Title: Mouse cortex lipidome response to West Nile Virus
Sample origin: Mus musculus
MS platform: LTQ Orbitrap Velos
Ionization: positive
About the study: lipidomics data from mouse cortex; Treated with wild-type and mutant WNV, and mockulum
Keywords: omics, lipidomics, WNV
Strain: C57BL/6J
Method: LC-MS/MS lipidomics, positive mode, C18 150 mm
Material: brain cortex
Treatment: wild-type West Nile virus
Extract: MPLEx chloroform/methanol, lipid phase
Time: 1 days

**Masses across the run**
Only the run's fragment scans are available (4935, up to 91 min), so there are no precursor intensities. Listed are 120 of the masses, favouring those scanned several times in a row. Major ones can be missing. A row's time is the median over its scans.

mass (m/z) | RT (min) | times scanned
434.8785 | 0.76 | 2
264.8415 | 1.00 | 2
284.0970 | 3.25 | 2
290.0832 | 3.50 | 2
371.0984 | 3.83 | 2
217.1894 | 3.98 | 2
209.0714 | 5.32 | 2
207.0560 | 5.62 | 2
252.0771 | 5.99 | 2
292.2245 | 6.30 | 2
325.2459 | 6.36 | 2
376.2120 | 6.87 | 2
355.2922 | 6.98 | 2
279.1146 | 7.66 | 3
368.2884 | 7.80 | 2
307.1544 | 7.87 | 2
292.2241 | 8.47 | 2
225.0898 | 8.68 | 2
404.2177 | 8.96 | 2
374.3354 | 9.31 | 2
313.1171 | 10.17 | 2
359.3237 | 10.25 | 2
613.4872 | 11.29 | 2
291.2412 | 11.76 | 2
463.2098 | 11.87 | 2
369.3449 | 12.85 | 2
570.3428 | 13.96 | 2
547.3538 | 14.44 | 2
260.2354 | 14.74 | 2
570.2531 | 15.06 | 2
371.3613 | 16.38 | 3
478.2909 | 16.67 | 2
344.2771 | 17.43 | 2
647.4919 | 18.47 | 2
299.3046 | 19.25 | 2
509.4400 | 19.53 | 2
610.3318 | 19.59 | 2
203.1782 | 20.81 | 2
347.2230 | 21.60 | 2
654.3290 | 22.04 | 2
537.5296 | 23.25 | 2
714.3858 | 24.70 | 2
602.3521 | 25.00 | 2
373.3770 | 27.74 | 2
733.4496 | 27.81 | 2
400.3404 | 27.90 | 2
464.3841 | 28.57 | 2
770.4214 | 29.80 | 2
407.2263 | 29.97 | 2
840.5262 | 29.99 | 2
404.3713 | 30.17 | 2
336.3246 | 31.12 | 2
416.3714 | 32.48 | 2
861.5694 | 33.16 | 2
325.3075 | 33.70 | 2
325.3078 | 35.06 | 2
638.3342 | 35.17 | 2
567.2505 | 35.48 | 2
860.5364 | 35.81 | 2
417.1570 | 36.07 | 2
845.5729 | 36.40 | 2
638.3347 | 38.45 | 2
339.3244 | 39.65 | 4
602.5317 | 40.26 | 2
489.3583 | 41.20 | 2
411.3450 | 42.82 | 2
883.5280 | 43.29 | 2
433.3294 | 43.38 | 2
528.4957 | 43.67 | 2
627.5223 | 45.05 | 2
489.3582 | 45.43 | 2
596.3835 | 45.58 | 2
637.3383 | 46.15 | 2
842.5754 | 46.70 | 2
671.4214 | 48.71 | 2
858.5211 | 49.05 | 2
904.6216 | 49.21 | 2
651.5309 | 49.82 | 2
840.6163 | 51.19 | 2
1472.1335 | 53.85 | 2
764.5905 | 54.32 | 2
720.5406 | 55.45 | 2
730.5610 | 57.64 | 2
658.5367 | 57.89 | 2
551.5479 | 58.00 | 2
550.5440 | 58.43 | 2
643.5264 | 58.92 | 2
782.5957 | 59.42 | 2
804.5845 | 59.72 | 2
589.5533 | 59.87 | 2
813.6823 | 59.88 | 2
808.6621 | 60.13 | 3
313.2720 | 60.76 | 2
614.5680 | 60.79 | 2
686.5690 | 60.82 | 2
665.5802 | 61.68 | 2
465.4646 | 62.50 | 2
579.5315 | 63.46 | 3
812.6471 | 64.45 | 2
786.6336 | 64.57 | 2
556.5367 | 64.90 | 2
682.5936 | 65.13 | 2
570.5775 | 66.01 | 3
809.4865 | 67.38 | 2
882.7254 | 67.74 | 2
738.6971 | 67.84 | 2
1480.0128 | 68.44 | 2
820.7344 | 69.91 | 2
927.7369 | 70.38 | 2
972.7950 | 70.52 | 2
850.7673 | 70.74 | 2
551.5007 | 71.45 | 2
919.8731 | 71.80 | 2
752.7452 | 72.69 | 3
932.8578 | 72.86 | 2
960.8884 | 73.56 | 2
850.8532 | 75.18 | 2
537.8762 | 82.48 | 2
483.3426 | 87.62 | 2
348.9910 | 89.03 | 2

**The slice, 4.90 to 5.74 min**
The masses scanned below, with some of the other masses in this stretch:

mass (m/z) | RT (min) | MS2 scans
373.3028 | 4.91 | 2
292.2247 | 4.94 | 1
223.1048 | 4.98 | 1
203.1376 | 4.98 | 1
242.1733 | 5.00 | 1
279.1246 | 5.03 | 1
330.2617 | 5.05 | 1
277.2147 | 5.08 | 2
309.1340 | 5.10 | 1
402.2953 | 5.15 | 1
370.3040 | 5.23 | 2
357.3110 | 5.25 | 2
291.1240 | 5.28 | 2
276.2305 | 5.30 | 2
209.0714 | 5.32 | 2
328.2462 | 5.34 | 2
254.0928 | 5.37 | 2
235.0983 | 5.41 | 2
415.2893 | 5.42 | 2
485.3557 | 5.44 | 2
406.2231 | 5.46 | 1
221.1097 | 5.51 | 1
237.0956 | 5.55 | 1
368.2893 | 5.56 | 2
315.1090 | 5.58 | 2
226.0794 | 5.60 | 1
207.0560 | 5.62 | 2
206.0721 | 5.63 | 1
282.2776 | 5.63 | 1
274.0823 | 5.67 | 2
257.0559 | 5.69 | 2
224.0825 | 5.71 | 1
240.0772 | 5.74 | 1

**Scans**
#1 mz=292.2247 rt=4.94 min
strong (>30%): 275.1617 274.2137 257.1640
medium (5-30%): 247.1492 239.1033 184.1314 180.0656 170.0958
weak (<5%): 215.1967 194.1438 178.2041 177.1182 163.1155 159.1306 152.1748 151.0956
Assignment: Best ion formula, uncertain: C18H30NO2+. A better scan would help confirm this. Much of the strong signal is not assigned to this ion.

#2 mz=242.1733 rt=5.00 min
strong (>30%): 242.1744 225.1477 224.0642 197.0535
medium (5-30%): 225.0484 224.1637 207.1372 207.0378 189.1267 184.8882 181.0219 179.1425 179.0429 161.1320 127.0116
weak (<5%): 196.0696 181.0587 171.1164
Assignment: Precursor loses NH3 to 225.1477, H2O + NH3 to 207.1372.

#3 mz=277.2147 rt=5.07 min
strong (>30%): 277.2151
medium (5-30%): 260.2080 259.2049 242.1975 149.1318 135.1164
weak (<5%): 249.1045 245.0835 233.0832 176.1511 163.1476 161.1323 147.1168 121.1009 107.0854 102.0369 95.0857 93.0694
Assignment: Ion formula C18H29O2+; adduct and structure open. (p = 1.00).
Peaks:
277.2151 C18H29O2+ (precursor)
259.2049 C18H27O+ loss of H2O
163.1476 C12H19+
161.1323 C12H17+
149.1318 C11H17+
147.1168 C11H15+
135.1164 C10H15+
121.1009 C9H13+
107.0854 C8H11+
95.0857 C7H11+
93.0694 C7H9+

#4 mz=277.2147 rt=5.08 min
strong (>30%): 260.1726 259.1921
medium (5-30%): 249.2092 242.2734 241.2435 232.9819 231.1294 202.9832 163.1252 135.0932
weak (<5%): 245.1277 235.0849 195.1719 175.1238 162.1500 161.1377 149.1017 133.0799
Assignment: Ion formula C18H29O2+; adduct and structure open. A better scan would help confirm this. Much of the strong signal is not assigned to this ion.

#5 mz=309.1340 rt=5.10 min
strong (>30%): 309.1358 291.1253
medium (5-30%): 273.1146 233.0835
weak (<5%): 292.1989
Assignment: Likely formula C16H21ClN2O2 ([M+H]+, ion C16H22ClN2O2+). (p = 0.89).
Peaks:
309.1358 C16H22ClN2O2+ (precursor)
291.1253 C16H20ClN2O+ loss of H2O
273.1146 C16H18ClN2+ loss of 2 H2O
233.0835 C13H14ClN2+ loss of C3H8O2

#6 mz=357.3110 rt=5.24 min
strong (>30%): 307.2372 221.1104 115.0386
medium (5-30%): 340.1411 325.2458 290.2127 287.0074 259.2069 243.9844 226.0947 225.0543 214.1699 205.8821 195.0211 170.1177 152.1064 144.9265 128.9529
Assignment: Small ions: 170.1177 C9H16NO2+, 115.0386 C5H7O3+.

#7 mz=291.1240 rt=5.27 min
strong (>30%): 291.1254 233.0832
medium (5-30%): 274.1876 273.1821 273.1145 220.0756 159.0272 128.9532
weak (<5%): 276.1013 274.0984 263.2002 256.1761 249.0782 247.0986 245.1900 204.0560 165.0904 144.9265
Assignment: Best ion formula, uncertain: C16H20ClN2O+. This ion alone may not settle the call. (p = 0.63).
Peaks:
291.1254 C16H20ClN2O+ (precursor)
274.0984 C16H17ClNO+ loss of NH3
273.1145 C16H18ClN2+ loss of H2O
249.0782 C13H14ClN2O+ loss of C3H6
233.0832 C13H14ClN2+ loss of C3H6O
220.0756 C12H13ClN2+•

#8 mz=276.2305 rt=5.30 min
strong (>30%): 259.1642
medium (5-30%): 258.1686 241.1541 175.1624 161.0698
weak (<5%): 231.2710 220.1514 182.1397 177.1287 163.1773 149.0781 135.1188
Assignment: Ion formula C18H30NO+; adduct and structure open. A better scan would help confirm this. Much of the strong signal is not assigned to this ion.

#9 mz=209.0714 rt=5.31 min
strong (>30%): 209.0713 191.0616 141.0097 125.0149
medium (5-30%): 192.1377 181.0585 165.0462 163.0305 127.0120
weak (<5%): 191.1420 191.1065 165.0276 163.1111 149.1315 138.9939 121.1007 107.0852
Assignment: Likely formula C12H13ClO ([M+H]+, ion C12H14ClO+). (p = 0.85).
Chance of each structure for C12H13ClO [M+H]+:
0.05 (2-chlorophenyl)-cyclopentylmethanone, O=C(c1ccccc1Cl)C1CCCC1
0.03 2-(2-chlorophenyl)cyclohexan-1-one, O=C1CCCCC1c1ccccc1Cl
0.03 (4-chlorophenyl)-cyclopentylmethanone, O=C(c1ccc(Cl)cc1)C1CCCC1
0.89 something else
Peaks:
209.0713 C12H14ClO+ (precursor)
191.0616 C12H12Cl+ loss of H2O
165.0462 C10H10Cl+ loss of C2H4O
163.0305 C10H8Cl+ loss of C2H6O
141.0097 C7H6ClO+ loss of C5H8
125.0149 C7H6Cl+ loss of C5H8O

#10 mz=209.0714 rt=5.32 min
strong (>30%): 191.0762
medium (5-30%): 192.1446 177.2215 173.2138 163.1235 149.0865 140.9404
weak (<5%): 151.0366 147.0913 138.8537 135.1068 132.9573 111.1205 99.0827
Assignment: Ion formula C12H14ClO+; adduct and structure open. A better scan would help confirm this. Much of the strong signal is not assigned to this ion.

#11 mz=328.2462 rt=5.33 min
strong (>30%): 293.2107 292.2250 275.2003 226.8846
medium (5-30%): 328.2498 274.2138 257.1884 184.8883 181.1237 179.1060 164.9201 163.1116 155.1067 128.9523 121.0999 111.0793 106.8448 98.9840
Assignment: Best ion formula, uncertain: C18H34NO4+. (p = 0.85).
Peaks:
328.2498 C18H34NO4+ (precursor)
293.2107 C18H29O3+ loss of H2O + NH3
275.2003 C18H27O2+ loss of 2 H2O + NH3
257.1884 C18H25O+
179.1060 C11H15O2+
163.1116 C11H15O+
155.1067 C9H15O2+
111.0793 C7H11O+

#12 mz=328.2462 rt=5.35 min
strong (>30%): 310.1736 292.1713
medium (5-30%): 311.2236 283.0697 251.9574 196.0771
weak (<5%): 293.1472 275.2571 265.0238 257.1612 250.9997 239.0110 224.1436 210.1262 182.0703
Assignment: Best ion formula, uncertain: C18H34NO4+. Much of the strong signal is not assigned to this ion.

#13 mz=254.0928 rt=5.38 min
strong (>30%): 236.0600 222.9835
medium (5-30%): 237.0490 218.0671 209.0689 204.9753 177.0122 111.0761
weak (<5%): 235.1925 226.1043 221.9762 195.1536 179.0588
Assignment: Ion formula C13H17ClNO2+; adduct and structure open. A better scan would help confirm this. Much of the strong signal is not assigned to this ion.

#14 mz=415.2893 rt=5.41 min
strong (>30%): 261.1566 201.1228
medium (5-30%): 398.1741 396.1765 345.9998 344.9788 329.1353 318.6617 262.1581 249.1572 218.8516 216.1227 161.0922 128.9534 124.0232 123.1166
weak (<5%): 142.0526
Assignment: Small ions: 123.1166 C9H15+. Tentative formulas, best first: C20H39N4O5+, score 0.14.

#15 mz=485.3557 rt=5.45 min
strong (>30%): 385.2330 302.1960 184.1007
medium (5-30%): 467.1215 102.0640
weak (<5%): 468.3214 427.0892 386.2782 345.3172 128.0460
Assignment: Ion formula C26H49N2O6+; adduct and structure open. A better scan would help confirm this.

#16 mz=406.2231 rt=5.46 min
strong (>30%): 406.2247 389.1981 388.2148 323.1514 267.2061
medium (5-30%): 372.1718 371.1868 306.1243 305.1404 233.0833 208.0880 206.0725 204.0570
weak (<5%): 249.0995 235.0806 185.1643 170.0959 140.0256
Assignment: Likely formula C22H32ClN3O2 ([M+H]+, ion C22H33ClN3O2+). (p = 0.83).
Peaks:
406.2247 C22H33ClN3O2+ (precursor)
389.1981 C22H30ClN2O2+ loss of NH3
388.2148 C22H31ClN3O+ loss of H2O
371.1868 C22H28ClN2O+ loss of H2O + NH3
323.1514 C17H24ClN2O2+ loss of C5H9N
306.1243 C17H21ClNO2+
305.1404 C17H22ClN2O+
267.2061 C15H27N2O2+
233.0833 C13H14ClN2+
208.0880 C12H15ClN+
206.0725 C12H13ClN+
204.0570 C12H11ClN+

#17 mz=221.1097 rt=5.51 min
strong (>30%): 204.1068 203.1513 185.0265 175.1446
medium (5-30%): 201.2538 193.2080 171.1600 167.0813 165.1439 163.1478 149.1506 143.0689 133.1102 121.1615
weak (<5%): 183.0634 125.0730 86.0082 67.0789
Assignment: Unassigned.

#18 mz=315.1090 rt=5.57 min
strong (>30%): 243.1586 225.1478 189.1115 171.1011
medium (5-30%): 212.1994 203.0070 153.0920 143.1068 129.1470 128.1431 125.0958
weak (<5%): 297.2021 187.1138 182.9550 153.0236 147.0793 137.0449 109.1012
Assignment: Small ions: 143.1068 C8H15O2+, 128.1431 C8H18N+, 125.0958 C8H13O+.

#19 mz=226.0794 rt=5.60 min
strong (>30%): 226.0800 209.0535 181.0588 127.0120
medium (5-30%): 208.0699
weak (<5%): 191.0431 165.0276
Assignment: Precursor loses NH3 to 209.0535, CH3NO to 181.0588.

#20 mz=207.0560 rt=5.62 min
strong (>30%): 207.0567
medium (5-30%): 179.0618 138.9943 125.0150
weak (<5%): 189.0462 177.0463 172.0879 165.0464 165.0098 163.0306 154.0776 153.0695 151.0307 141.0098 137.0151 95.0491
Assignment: Ion formula C12H12ClO+; adduct and structure open. (p = 0.99).
Chance of each structure:
0.22 2-(2-chlorophenyl)-2-hydroxycyclohexan-1-one, O=C1CCCCC1(O)c1ccccc1Cl as [M+H-H2O]+
0.04 2-(4-chlorophenyl)cyclohex-2-en-1-one, O=C1CCCC=C1c1ccc(Cl)cc1 as [M+H]+
0.04 2-[(2-chlorophenyl)methylidene]cyclopentan-1-one, O=C1CCCC1=Cc1ccccc1Cl as [M+H]+
0.70 something else
Peaks:
207.0567 C12H12ClO+ (precursor)
189.0462 C12H10Cl+ loss of H2O
179.0618 C11H12Cl+ loss of CO
165.0098 C9H6ClO+ loss of C3H6
163.0306 C10H8Cl+ loss of C2H4O
151.0307 C9H8Cl+ loss of C3H4O
141.0098 C7H6ClO+ loss of C5H6
138.9943 C7H4ClO+ loss of C5H8
125.0150 C7H6Cl+ loss of C5H6O
95.0491 C6H7O+

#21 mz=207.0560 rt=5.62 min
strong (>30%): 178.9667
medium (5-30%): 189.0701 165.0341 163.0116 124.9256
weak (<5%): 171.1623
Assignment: Ion formula C12H12ClO+; adduct and structure open. A better scan would help confirm this. Much of the strong signal is not assigned to this ion.

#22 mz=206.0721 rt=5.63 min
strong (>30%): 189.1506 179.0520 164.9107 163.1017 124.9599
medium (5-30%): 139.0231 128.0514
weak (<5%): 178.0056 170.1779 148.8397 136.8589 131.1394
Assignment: Ion formula C12H13ClN+; adduct and structure open. A better scan would help confirm this. Much of the strong signal is not assigned to this ion.

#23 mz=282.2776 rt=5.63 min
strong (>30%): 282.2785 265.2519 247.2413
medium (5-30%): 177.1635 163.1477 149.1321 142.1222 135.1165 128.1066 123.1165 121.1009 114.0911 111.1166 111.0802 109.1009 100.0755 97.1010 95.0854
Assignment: A weak lead: FA 18:1 amide, C18H35NO, [M+H]+. (p = 0.53).
Peaks:
282.2785 C18H36NO+ (precursor)
265.2519 C18H33O+ loss of NH3
247.2413 C18H31+ loss of H2O + NH3
149.1321 C11H17+
142.1222 C8H16NO+
135.1165 C10H15+
128.1066 C7H14NO+
123.1165 C9H15+
121.1009 C9H13+
114.0911 C6H12NO+
111.1166 C8H15+
111.0802 C7H11O+
109.1009 C8H13+
100.0755 C5H10NO+
97.1010 C7H13+
95.0854 C7H11+

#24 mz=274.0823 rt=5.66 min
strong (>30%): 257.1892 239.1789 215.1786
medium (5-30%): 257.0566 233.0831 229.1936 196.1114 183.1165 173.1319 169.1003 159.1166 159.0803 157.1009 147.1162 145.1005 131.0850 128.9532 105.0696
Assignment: Small ions: 131.0850 C10H11+, 105.0696 C8H9+.

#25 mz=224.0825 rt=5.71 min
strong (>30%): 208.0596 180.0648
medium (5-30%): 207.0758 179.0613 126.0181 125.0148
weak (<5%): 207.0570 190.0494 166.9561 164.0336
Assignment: Best ion formula, uncertain: C12H15ClNO+. Much of the strong signal is not assigned to this ion.

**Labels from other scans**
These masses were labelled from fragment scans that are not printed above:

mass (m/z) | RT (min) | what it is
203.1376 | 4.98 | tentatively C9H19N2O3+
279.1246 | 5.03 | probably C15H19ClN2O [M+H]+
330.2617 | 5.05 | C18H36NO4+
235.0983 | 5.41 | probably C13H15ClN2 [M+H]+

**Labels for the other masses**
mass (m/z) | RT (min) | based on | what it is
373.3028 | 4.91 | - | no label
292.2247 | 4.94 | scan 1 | tentatively C18H30NO2+ (the spectrum may be mixed)
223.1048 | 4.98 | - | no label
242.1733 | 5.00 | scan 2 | no label
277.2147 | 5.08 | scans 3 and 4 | C18H29O2+
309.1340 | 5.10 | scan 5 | probably C16H21ClN2O2 [M+H]+
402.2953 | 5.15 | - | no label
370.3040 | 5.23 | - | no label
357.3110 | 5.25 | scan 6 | no label
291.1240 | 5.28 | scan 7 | tentatively C16H20ClN2O+
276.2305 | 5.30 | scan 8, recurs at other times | probably C18H30NO+ (the spectrum may be mixed) (perhaps background, or a peak's tail)
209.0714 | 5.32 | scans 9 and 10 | probably C12H13ClO [M+H]+
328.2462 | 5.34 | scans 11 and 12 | tentatively C18H34NO4+
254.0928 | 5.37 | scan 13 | probably C13H17ClNO2+ (the spectrum may be mixed)
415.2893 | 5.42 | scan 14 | no label
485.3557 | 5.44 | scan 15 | probably C26H49N2O6+
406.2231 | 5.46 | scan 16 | probably C22H32ClN3O2 [M+H]+
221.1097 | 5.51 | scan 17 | no label
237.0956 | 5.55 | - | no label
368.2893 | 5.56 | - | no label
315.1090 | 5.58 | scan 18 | no label
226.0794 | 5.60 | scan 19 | no label
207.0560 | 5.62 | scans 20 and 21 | C12H12ClO+
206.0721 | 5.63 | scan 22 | probably C12H13ClN+ (the spectrum may be mixed)
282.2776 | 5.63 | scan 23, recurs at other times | tentatively FA 18:1 amide, C18H35NO [M+H]+, usually a lab contaminant (perhaps background, or a peak's tail)
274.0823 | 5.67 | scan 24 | no label
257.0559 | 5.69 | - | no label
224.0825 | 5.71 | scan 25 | tentatively C12H15ClNO+ (the spectrum may be mixed)
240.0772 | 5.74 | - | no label